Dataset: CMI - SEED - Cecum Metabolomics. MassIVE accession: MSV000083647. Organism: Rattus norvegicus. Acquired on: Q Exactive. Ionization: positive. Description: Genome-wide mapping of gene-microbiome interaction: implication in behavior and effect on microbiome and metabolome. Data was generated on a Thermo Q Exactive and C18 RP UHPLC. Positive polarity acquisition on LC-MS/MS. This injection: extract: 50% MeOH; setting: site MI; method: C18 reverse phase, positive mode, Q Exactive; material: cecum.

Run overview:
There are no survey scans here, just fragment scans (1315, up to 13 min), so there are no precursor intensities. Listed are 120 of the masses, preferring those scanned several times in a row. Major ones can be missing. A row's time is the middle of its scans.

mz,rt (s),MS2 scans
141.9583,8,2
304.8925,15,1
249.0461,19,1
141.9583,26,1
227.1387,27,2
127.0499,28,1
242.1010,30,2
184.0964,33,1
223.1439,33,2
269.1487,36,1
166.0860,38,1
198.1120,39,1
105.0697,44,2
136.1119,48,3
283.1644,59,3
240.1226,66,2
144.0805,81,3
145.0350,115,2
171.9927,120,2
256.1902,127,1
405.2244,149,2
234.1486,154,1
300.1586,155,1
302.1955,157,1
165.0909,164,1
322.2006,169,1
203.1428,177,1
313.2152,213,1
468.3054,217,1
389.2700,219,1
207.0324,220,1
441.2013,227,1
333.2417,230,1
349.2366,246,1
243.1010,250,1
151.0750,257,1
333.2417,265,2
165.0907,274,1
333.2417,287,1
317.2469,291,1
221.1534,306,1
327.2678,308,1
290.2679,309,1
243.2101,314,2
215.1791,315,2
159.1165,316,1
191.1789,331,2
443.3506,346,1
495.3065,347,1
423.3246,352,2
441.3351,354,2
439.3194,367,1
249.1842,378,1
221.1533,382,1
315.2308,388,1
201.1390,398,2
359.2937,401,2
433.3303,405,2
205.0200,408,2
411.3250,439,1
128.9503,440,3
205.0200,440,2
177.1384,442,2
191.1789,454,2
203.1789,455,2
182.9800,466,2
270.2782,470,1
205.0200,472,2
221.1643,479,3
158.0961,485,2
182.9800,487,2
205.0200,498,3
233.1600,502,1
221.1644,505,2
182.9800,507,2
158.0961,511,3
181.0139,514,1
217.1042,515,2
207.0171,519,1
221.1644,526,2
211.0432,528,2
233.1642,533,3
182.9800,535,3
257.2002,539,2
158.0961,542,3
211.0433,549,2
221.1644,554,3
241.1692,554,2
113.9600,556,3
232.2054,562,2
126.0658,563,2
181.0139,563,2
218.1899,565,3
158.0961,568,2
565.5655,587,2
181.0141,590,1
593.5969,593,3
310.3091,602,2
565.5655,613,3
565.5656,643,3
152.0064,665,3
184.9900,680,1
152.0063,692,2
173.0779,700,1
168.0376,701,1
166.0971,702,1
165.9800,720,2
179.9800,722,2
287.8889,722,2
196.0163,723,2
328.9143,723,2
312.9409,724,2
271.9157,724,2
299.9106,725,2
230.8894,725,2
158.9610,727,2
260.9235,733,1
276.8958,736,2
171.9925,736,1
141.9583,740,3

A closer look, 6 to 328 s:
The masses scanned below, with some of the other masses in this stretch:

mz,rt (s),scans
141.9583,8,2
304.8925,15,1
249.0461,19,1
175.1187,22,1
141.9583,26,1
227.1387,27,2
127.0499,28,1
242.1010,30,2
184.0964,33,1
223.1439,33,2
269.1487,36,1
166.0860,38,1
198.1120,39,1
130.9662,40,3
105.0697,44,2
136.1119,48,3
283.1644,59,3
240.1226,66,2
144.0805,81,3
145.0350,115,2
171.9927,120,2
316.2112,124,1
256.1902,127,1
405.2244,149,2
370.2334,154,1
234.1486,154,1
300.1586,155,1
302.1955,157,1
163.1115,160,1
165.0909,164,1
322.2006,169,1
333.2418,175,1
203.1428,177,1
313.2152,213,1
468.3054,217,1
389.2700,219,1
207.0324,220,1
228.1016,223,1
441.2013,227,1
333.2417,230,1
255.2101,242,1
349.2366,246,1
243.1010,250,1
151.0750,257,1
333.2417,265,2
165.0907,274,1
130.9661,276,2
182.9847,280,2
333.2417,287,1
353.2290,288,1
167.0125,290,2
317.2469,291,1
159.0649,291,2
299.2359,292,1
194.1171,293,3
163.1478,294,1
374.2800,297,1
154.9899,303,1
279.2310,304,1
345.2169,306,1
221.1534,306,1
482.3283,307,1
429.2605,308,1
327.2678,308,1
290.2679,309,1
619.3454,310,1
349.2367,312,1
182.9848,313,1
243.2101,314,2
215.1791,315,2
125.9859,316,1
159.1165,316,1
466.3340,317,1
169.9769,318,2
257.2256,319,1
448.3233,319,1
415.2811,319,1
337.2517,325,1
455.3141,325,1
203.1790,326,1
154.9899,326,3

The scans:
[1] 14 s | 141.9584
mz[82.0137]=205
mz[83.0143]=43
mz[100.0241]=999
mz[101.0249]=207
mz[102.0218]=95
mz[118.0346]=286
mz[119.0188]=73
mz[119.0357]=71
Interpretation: Likely inorganic or metal-containing ion. This scan alone may not settle the call. Estimated probability 0.78.

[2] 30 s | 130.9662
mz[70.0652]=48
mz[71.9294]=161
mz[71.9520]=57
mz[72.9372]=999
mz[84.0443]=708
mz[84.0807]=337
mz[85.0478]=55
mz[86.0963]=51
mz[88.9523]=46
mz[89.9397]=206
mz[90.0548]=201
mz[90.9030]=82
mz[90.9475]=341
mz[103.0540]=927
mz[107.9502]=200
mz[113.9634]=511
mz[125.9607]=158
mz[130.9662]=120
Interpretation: Reads as iron adduct ion (FeC2H5NO2+). Estimated probability 0.97.

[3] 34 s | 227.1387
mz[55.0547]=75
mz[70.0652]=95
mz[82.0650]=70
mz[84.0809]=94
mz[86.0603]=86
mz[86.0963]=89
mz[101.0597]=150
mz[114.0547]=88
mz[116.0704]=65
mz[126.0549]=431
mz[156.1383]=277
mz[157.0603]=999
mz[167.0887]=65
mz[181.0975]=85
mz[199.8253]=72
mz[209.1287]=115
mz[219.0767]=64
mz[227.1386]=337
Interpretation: [M+H]+ of C11H18N2O3; a weak lead is pentobarbital, CCCC(C)C1(CC)C(=O)NC(=O)NC1=O or something close to it. Estimated probability 0.65.
Ranked candidates for C11H18N2O3 [M+H]+:
  pentobarbital, CCCC(C)C1(CC)C(=O)NC(=O)NC1=O 0.44
  Amobarbital, CCC1(CCC(C)C)C(=O)N=C(O)NC1=O 0.22
  5-ethyl-5-pentan-3-yl-1,3-diazinane-2,4,6-trione, CCC(CC)C1(CC)C(=O)NC(=O)NC1=O 0.05
  1,5-dimethyl-5-pentan-2-yl-1,3-diazinane-2,4,6-trione, CCCC(C)C1(C)C(=O)NC(=O)N(C)C1=O 0.04
  something else 0.25
Peak formulas, by exact mass:
  m/z 55.0547 C4H7+
  m/z 70.0652 C4H8N+
  m/z 82.0650 C5H8N+
  m/z 84.0809 C5H10N+
  m/z 86.0603 C4H8NO+
  m/z 86.0963 C5H12N+
  m/z 101.0597 C5H9O2+
  m/z 114.0547 C5H8NO2+
  m/z 116.0704 C5H10NO2+
  m/z 126.0549 C6H8NO2+
  m/z 156.1383 C9H18NO+
  m/z 157.0603 C6H9N2O3+
  m/z 181.0975 C9H13N2O2+
  m/z 209.1287 C11H17N2O2+
  m/z 227.1386 C11H19N2O3+ precursor

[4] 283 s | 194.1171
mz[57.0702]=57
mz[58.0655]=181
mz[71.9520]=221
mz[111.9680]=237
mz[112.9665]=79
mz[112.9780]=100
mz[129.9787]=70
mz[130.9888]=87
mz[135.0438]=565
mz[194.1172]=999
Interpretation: Likely formula C11H16NO2 ([M]+, ion C11H16NO2+). Estimated probability 0.81.
Ranked candidates for C11H16NO2 [M]+:
  (4-carboxyphenyl)methyl-trimethylazanium, C[N+](C)(C)Cc1ccc(C(=O)O)cc1 0.48
  (3-carboxyphenyl)methyl-trimethylazanium, C[N+](C)(C)Cc1cccc(C(=O)O)c1 0.03
  something else 0.49
Peak formulas, by exact mass:
  m/z 57.0702 C4H9+
  m/z 58.0655 C3H8N+
  m/z 135.0438 C8H7O2+
  m/z 194.1172 C11H16NO2+ precursor

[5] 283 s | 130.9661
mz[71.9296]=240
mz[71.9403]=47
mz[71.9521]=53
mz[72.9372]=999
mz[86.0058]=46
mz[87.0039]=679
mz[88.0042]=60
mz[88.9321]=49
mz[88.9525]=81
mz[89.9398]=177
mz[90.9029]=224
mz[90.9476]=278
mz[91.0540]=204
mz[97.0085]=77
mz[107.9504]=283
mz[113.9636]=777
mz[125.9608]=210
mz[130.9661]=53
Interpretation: Likely inorganic or metal-containing ion. Estimated probability 0.80.

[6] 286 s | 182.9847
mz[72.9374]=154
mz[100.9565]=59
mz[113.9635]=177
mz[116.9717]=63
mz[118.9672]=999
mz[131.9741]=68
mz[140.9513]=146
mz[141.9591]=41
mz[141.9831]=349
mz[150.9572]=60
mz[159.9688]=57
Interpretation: Likely inorganic or metal-containing ion. Estimated probability 0.80.

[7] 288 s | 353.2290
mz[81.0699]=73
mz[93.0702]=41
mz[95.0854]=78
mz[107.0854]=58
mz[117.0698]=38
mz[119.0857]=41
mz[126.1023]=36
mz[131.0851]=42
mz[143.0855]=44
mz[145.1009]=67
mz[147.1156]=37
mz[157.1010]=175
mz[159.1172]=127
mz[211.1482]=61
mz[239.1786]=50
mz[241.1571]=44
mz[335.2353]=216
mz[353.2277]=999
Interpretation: Best ion formula, uncertain: C18H34NaO5+. This scan alone may not settle the call. Estimated probability 0.74.
Peak formulas, by exact mass:
  m/z 81.0699 C6H9+
  m/z 93.0702 C7H9+
  m/z 95.0854 C7H11+
  m/z 107.0854 C8H11+
  m/z 117.0698 C9H9+
  m/z 119.0857 C9H11+
  m/z 131.0851 C10H11+
  m/z 143.0855 C11H11+
  m/z 145.1009 C11H13+
  m/z 147.1156 C11H15+
  m/z 157.1010 C12H13+
  m/z 159.1172 C12H15+
  m/z 211.1482 C16H19+
  m/z 353.2277 C18H34NaO5+ precursor

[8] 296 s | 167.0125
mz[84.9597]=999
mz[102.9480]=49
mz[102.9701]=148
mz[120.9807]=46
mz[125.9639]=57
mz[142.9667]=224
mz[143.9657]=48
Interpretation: Likely inorganic or metal-containing ion. Estimated probability 0.80.

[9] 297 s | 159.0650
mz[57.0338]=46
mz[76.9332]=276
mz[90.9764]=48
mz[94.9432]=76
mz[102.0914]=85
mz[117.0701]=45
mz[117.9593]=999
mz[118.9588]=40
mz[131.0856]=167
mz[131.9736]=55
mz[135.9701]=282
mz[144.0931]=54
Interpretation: Likely inorganic or metal-containing ion. This scan alone may not settle the call. Estimated probability 0.78.

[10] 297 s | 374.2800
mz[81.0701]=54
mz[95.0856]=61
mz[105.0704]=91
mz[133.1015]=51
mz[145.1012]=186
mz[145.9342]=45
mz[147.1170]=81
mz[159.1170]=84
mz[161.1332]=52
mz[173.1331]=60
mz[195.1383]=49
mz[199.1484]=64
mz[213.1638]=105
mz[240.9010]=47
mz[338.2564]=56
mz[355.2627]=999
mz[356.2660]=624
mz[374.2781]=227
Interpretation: By mass alone: 159.1170 C12H15+, 147.1170 C11H15+, 145.1012 C11H13+, 133.1015 C10H13+, 95.0856 C7H11+, 81.0701 C6H9+. No confident formula. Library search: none.

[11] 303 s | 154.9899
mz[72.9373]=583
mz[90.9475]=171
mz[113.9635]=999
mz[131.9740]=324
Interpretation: Likely inorganic or metal-containing ion. Estimated probability 0.80.

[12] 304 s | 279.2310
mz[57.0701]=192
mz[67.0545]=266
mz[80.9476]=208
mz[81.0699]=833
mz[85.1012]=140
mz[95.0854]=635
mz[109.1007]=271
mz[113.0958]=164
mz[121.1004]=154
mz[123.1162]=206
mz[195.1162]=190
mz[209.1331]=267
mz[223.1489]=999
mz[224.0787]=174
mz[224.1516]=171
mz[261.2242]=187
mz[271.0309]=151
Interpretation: The ion is C18H31O2+. Estimated probability 0.99.
Peak formulas, by exact mass:
  m/z 57.0701 C4H9+
  m/z 67.0545 C5H7+
  m/z 81.0699 C6H9+
  m/z 85.1012 C6H13+
  m/z 95.0854 C7H11+
  m/z 109.1007 C8H13+
  m/z 113.0958 C7H13O+
  m/z 121.1004 C9H13+
  m/z 123.1162 C9H15+

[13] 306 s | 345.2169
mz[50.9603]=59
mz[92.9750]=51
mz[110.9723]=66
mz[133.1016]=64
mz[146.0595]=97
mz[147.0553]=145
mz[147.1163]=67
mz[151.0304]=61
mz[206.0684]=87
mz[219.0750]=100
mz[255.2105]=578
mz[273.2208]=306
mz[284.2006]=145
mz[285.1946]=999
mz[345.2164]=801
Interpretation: Likely formula C20H28N2O3 ([M+H]+, ion C20H29N2O3+). This scan alone may not settle the call. Estimated probability 0.79.
Peak formulas, by exact mass:
  m/z 133.1016 C10H13+
  m/z 146.0595 C9H8NO+
  m/z 147.0553 C8H7N2O+
  m/z 147.1163 C11H15+
  m/z 219.0750 C11H11N2O3+
  m/z 255.2105 C19H27+
  m/z 273.2208 C19H29O+
  m/z 284.2006 C19H26NO+
  m/z 285.1946 C18H25N2O+
  m/z 345.2164 C20H29N2O3+ precursor

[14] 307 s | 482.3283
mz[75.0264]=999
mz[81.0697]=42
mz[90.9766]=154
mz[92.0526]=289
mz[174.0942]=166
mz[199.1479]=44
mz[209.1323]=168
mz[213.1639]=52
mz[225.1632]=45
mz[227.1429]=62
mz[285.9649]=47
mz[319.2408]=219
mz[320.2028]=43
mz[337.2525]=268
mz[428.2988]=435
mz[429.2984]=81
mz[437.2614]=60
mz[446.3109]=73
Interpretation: [M+H]+ of C27H47NO4S; best candidate, uncertain: CSCCNC(=O)CCC(C)C1CCC2C3C(O)CC4CC(O)CCC4(C)C3CC(O)C12C. Estimated probability 0.52.
Ranked candidates for C27H47NO4S [M+H]+:
  CSCCNC(=O)CCC(C)C1CCC2C3C(O)CC4CC(O)CCC4(C)C3CC(O)C12C 0.52
  CSCCNC(=O)CCC(C)C1CCC2C3C(O)C(O)C4CC(O)CCC4(C)C3CCC12C 0.23
  something else 0.25
Peak formulas, by exact mass:
  m/z 75.0264 C3H7S+
  m/z 81.0697 C6H9+
  m/z 92.0526 C3H10NS+
  m/z 174.0942 C8H16NOS+
  m/z 199.1479 C15H19+
  m/z 209.1323 C16H17+
  m/z 213.1639 C16H21+
  m/z 225.1632 C17H21+
  m/z 227.1429 C16H19O+
  m/z 319.2408 C24H31+
  m/z 320.2028 C19H30NOS+
  m/z 337.2525 C24H33O+
  m/z 428.2988 C27H42NOS+

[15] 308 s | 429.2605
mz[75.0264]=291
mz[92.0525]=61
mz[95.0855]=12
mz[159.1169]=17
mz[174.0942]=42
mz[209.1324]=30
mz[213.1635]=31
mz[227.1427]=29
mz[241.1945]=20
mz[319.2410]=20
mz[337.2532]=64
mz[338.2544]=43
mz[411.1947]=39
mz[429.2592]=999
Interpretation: The ion is C24H38NaO5+. This ion alone may not settle the call.

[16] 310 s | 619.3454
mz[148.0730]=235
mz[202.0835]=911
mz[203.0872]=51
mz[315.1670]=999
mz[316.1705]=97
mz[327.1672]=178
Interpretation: Likely Stercobilinogen, CCC1C(=O)NC(Cc2[nH]c(Cc3[nH]c(CC4NC(=O)C(C)C4CC)c(C)c3CCC(=O)O)c(CCC(=O)O)c2C)C1C (C33H48N4O6, [M+Na]+). Estimated probability 0.77.
Ranked candidates for C33H48N4O6 [M+Na]+:
  Stercobilinogen, CCC1C(=O)NC(Cc2[nH]c(Cc3[nH]c(CC4NC(=O)C(C)C4CC)c(C)c3CCC(=O)O)c(CCC(=O)O)c2C)C1C 0.77
  something else 0.23
Peak formulas, by exact mass:
  m/z 148.0730 C7H11NNaO+
  m/z 202.0835 C10H13NNaO2+
  m/z 315.1670 C16H24N2NaO3+
  m/z 327.1672 C17H24N2NaO3+

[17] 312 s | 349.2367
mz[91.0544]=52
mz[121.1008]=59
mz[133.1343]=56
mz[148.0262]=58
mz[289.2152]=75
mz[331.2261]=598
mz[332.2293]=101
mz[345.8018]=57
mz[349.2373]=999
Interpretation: Likely formula C21H32O4 ([M+H]+, ion C21H33O4+). Estimated probability 0.86.
Peak formulas, by exact mass:
  m/z 91.0544 C7H7+
  m/z 121.1008 C9H13+
  m/z 289.2152 C19H29O2+
  m/z 331.2261 C21H31O3+
  m/z 349.2373 C21H33O4+ precursor

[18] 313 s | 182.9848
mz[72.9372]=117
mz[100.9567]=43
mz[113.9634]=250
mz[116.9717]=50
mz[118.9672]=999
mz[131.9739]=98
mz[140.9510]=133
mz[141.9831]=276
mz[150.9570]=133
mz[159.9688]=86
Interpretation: Likely inorganic or metal-containing ion. Estimated probability 0.80.

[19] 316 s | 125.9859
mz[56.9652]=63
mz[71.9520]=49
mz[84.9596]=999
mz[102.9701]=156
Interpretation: Reads as calcium adduct ion (CaC3H4NO2+). Estimated probability 0.65.

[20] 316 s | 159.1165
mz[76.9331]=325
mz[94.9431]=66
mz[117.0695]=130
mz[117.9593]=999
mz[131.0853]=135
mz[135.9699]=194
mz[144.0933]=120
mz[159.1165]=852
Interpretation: The ion is C12H15+. This scan alone may not settle the call.

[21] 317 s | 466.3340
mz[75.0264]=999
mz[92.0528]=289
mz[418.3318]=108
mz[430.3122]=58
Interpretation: [M+H]+ of C27H47NO3S; a weak lead is CSCCNC(=O)CCC(C)C1CCC2C3C(O)CC4CC(O)CCC4(C)C3CCC12C or something close to it. Estimated probability 0.51. Likely class: Steroids and steroid derivatives.
Ranked candidates for C27H47NO3S [M+H]+:
  CSCCNC(=O)CCC(C)C1CCC2C3C(O)CC4CC(O)CCC4(C)C3CCC12C 0.20
  CSCCNC(=O)CCC(C)C1CCC2C3CCC4CC(O)CCC4(C)C3CC(O)C12C 0.08
  CSCCNC(=O)CCC(C)C1CCC2C3CC(O)C4CC(O)CCC4(C)C3CCC12C (in silico) 0.05
  something else 0.67
Peak formulas, by exact mass:
  m/z 75.0264 C3H7S+
  m/z 92.0528 C3H10NS+
  m/z 418.3318 C26H44NO3+
  m/z 430.3122 C27H44NOS+

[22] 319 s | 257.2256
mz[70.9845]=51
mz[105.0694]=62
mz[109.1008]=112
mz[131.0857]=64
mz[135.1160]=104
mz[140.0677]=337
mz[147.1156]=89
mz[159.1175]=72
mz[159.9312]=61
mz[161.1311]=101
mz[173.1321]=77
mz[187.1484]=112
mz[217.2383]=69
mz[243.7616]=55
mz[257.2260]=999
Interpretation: Best ion formula, uncertain: C19H29+. Estimated probability 0.74.
Ranked candidates for C19H28 [M+H]+:
  CC12CCCC1C1=CC=C3CCCCC3(C)C1CC2 0.10
  CC(C)C1=CC2=CC=C3C(C)CCCC3(C)C2CC1 0.06
  CC(C)C1=CCC2C(=C1)C=CC1C(C)CCCC21C 0.05
  something else 0.79
Peak formulas, by exact mass:
  m/z 105.0694 C8H9+
  m/z 109.1008 C8H13+
  m/z 131.0857 C10H11+
  m/z 135.1160 C10H15+
  m/z 147.1156 C11H15+
  m/z 159.1175 C12H15+
  m/z 173.1321 C13H17+
  m/z 187.1484 C14H19+
  m/z 257.2260 C19H29+ precursor

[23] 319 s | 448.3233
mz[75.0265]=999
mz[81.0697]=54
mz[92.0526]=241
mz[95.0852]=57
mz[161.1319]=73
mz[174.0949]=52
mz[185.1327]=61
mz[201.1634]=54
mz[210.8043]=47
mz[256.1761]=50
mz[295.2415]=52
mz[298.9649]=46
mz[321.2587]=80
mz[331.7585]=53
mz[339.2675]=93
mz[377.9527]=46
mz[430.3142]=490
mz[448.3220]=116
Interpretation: Comes out with scan 21, and the two masses fit one molecule, C27H47NO3S, as [M+H]+ there and [M+H-H2O]+ here. So this ion is probably C27H46NO2S+.
Ranked candidates for C27H47NO3S [M+H-H2O]+:
  CSCCNC(=O)CCC(C)C1CCC2C3C(O)CC4CC(O)CCC4(C)C3CCC12C 0.41
  CSCCNC(=O)CCC(C)C1CCC2C3CCC4CC(O)CCC4(C)C3CC(O)C12C 0.05
  something else 0.54
Peak formulas, by exact mass:
  m/z 75.0265 C3H7S+
  m/z 81.0697 C6H9+
  m/z 92.0526 C3H10NS+
  m/z 95.0852 C7H11+
  m/z 161.1319 C12H17+
  m/z 174.0949 C8H16NOS+
  m/z 185.1327 C14H17+
  m/z 201.1634 C15H21+
  m/z 295.2415 C22H31+
  m/z 339.2675 C24H35O+
  m/z 430.3142 C27H44NOS+
  m/z 448.3220 C27H46NO2S+ precursor

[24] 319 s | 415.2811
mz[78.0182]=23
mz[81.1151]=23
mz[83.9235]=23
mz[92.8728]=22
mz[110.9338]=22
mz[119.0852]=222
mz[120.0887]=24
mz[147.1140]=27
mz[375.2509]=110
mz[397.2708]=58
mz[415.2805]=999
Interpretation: Likely formula C24H40O4 ([M+Na]+, ion C24H40NaO4+). Estimated probability 0.81.
Ranked candidates for C24H40O4 [M+Na]+:
  Deoxycholic acid, CC(CCC(=O)O)C1CCC2C3CCC4CC(O)CCC4(C)C3CC(O)C12C 0.10
  CCCCC1(C(O)C=CC2CCC(=O)C2CCCCCCCC(=O)O)CCC1 0.04
  ChenoDeoxyCholic acid, CC(CCC(=O)O)C1CCC2C3C(O)CC4CC(O)CCC4(C)C3CCC12C 0.03
  something else 0.83
Peak formulas, by exact mass:
  m/z 119.0852 C9H11+
  m/z 397.2708 C24H38NaO3+
  m/z 415.2805 C24H40NaO4+ precursor

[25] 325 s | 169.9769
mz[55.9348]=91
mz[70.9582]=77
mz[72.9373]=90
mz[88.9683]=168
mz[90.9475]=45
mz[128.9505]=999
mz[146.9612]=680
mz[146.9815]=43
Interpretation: Likely inorganic or metal-containing ion. Estimated probability 0.80.

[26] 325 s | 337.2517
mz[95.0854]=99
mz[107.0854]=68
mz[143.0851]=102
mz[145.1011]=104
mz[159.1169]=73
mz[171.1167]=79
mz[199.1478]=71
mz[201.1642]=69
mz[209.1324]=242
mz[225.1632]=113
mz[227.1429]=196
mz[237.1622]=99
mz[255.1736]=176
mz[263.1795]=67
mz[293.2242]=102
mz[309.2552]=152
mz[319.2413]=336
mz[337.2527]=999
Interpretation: Best ion formula, uncertain: C24H33O+. This scan alone may not settle the call. Estimated probability 0.89.
Peak formulas, by exact mass:
  m/z 95.0854 C7H11+
  m/z 107.0854 C8H11+
  m/z 143.0851 C11H11+
  m/z 145.1011 C11H13+
  m/z 159.1169 C12H15+
  m/z 171.1167 C13H15+
  m/z 199.1478 C15H19+
  m/z 201.1642 C15H21+
  m/z 209.1324 C16H17+
  m/z 225.1632 C17H21+
  m/z 227.1429 C16H19O+
  m/z 255.1736 C18H23O+
  m/z 263.1795 C20H23+
  m/z 319.2413 C24H31+
  m/z 337.2527 C24H33O+ precursor

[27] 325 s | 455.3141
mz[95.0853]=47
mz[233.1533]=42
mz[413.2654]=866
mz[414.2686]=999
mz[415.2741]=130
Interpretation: Best ion formula, uncertain: C27H44NaO4+. Some main peaks are unassigned, so the spectrum may be mixed.

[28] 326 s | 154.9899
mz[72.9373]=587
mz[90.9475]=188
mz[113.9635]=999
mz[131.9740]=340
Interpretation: Likely inorganic or metal-containing ion. Estimated probability 0.80.

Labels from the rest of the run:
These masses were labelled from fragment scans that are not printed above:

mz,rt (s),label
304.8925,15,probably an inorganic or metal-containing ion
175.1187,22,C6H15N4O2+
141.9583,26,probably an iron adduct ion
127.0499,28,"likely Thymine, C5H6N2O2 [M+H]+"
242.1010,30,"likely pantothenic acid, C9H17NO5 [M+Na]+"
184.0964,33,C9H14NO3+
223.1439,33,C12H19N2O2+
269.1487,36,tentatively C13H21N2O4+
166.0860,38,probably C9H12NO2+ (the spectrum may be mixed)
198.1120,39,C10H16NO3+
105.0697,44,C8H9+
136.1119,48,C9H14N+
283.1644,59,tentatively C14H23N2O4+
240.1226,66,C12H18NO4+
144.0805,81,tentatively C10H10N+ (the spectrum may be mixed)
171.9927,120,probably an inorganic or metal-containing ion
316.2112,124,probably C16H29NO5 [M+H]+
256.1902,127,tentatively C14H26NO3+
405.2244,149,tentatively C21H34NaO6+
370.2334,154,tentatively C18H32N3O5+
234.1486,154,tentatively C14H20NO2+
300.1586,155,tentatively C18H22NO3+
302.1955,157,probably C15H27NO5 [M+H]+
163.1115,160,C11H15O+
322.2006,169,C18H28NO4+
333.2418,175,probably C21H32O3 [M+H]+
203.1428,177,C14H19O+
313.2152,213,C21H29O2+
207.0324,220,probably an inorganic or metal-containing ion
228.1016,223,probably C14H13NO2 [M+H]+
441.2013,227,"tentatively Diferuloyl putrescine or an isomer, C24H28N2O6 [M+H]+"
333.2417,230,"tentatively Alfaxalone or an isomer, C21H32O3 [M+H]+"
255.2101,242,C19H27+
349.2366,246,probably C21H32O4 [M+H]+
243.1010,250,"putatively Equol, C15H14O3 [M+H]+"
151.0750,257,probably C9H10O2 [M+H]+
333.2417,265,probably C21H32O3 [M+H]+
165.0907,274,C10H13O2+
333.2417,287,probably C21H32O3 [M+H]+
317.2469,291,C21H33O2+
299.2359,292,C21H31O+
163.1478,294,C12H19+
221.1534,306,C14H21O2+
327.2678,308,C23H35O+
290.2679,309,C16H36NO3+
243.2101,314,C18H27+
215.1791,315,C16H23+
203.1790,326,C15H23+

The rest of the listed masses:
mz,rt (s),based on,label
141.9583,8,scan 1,probably an inorganic or metal-containing ion
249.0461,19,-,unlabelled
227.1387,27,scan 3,"tentatively pentobarbital or an isomer, C11H18N2O3 [M+H]+"
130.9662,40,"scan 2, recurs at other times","probably an iron adduct ion (perhaps background, or a peak's tail)"
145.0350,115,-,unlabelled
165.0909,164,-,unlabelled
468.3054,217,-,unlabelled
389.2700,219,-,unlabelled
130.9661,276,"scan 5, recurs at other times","probably an inorganic or metal-containing ion (perhaps background, or a peak's tail)"
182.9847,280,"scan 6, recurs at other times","probably an inorganic or metal-containing ion (perhaps background, or a peak's tail)"
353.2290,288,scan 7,tentatively C18H34NaO5+
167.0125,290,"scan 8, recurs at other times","probably an inorganic or metal-containing ion (perhaps background, or a peak's tail)"
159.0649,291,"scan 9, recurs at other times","probably an inorganic or metal-containing ion (perhaps background, or a peak's tail)"
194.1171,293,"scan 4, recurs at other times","probably C11H16NO2 [M]+ (perhaps background, or a peak's tail)"
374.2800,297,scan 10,unlabelled
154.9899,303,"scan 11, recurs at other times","probably an inorganic or metal-containing ion (perhaps background, or a peak's tail)"
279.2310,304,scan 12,C18H31O2+
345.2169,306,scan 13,probably C20H28N2O3 [M+H]+
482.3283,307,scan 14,"tentatively CSCCNC(=O)CCC(C)C1CCC2C3C(O)CC4CC(O)CCC4(C)C3CC(O)C12C, C27H47NO4S [M+H]+"
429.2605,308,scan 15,probably C24H38NaO5+
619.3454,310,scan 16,"likely Stercobilinogen, C33H48N4O6 [M+Na]+"
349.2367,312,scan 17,probably C21H32O4 [M+H]+
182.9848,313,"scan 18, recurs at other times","probably an inorganic or metal-containing ion (perhaps background, or a peak's tail)"
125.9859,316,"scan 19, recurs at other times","probably a calcium adduct ion (perhaps background, or a peak's tail)"
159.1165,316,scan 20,probably C12H15+
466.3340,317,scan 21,"tentatively CSCCNC(=O)CCC(C)C1CCC2C3C(O)CC4CC(O)CCC4(C)C3CCC12C or an isomer, C27H47NO3S [M+H]+"
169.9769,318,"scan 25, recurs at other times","probably an inorganic or metal-containing ion (perhaps background, or a peak's tail)"
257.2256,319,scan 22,tentatively C19H29+
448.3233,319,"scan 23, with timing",probably [M+H-H2O]+ of the molecule that gives 466.3340 (C27H47NO3S)
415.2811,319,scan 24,probably C24H40O4 [M+Na]+
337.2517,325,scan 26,tentatively C24H33O+
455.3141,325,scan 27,tentatively C27H44NaO4+ (the spectrum may be mixed)
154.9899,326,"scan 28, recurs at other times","probably an inorganic or metal-containing ion (perhaps background, or a peak's tail)"

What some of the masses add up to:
- At 317 s, 2 masses probably come from one molecule, tentatively CSCCNC(=O)CCC(C)C1CCC2C3C(O)CC4CC(O)CCC4(C)C3CCC12C or an isomer (C27H47NO3S): 466.3340 [M+H]+ and 448.3233 [M+H-H2O]+.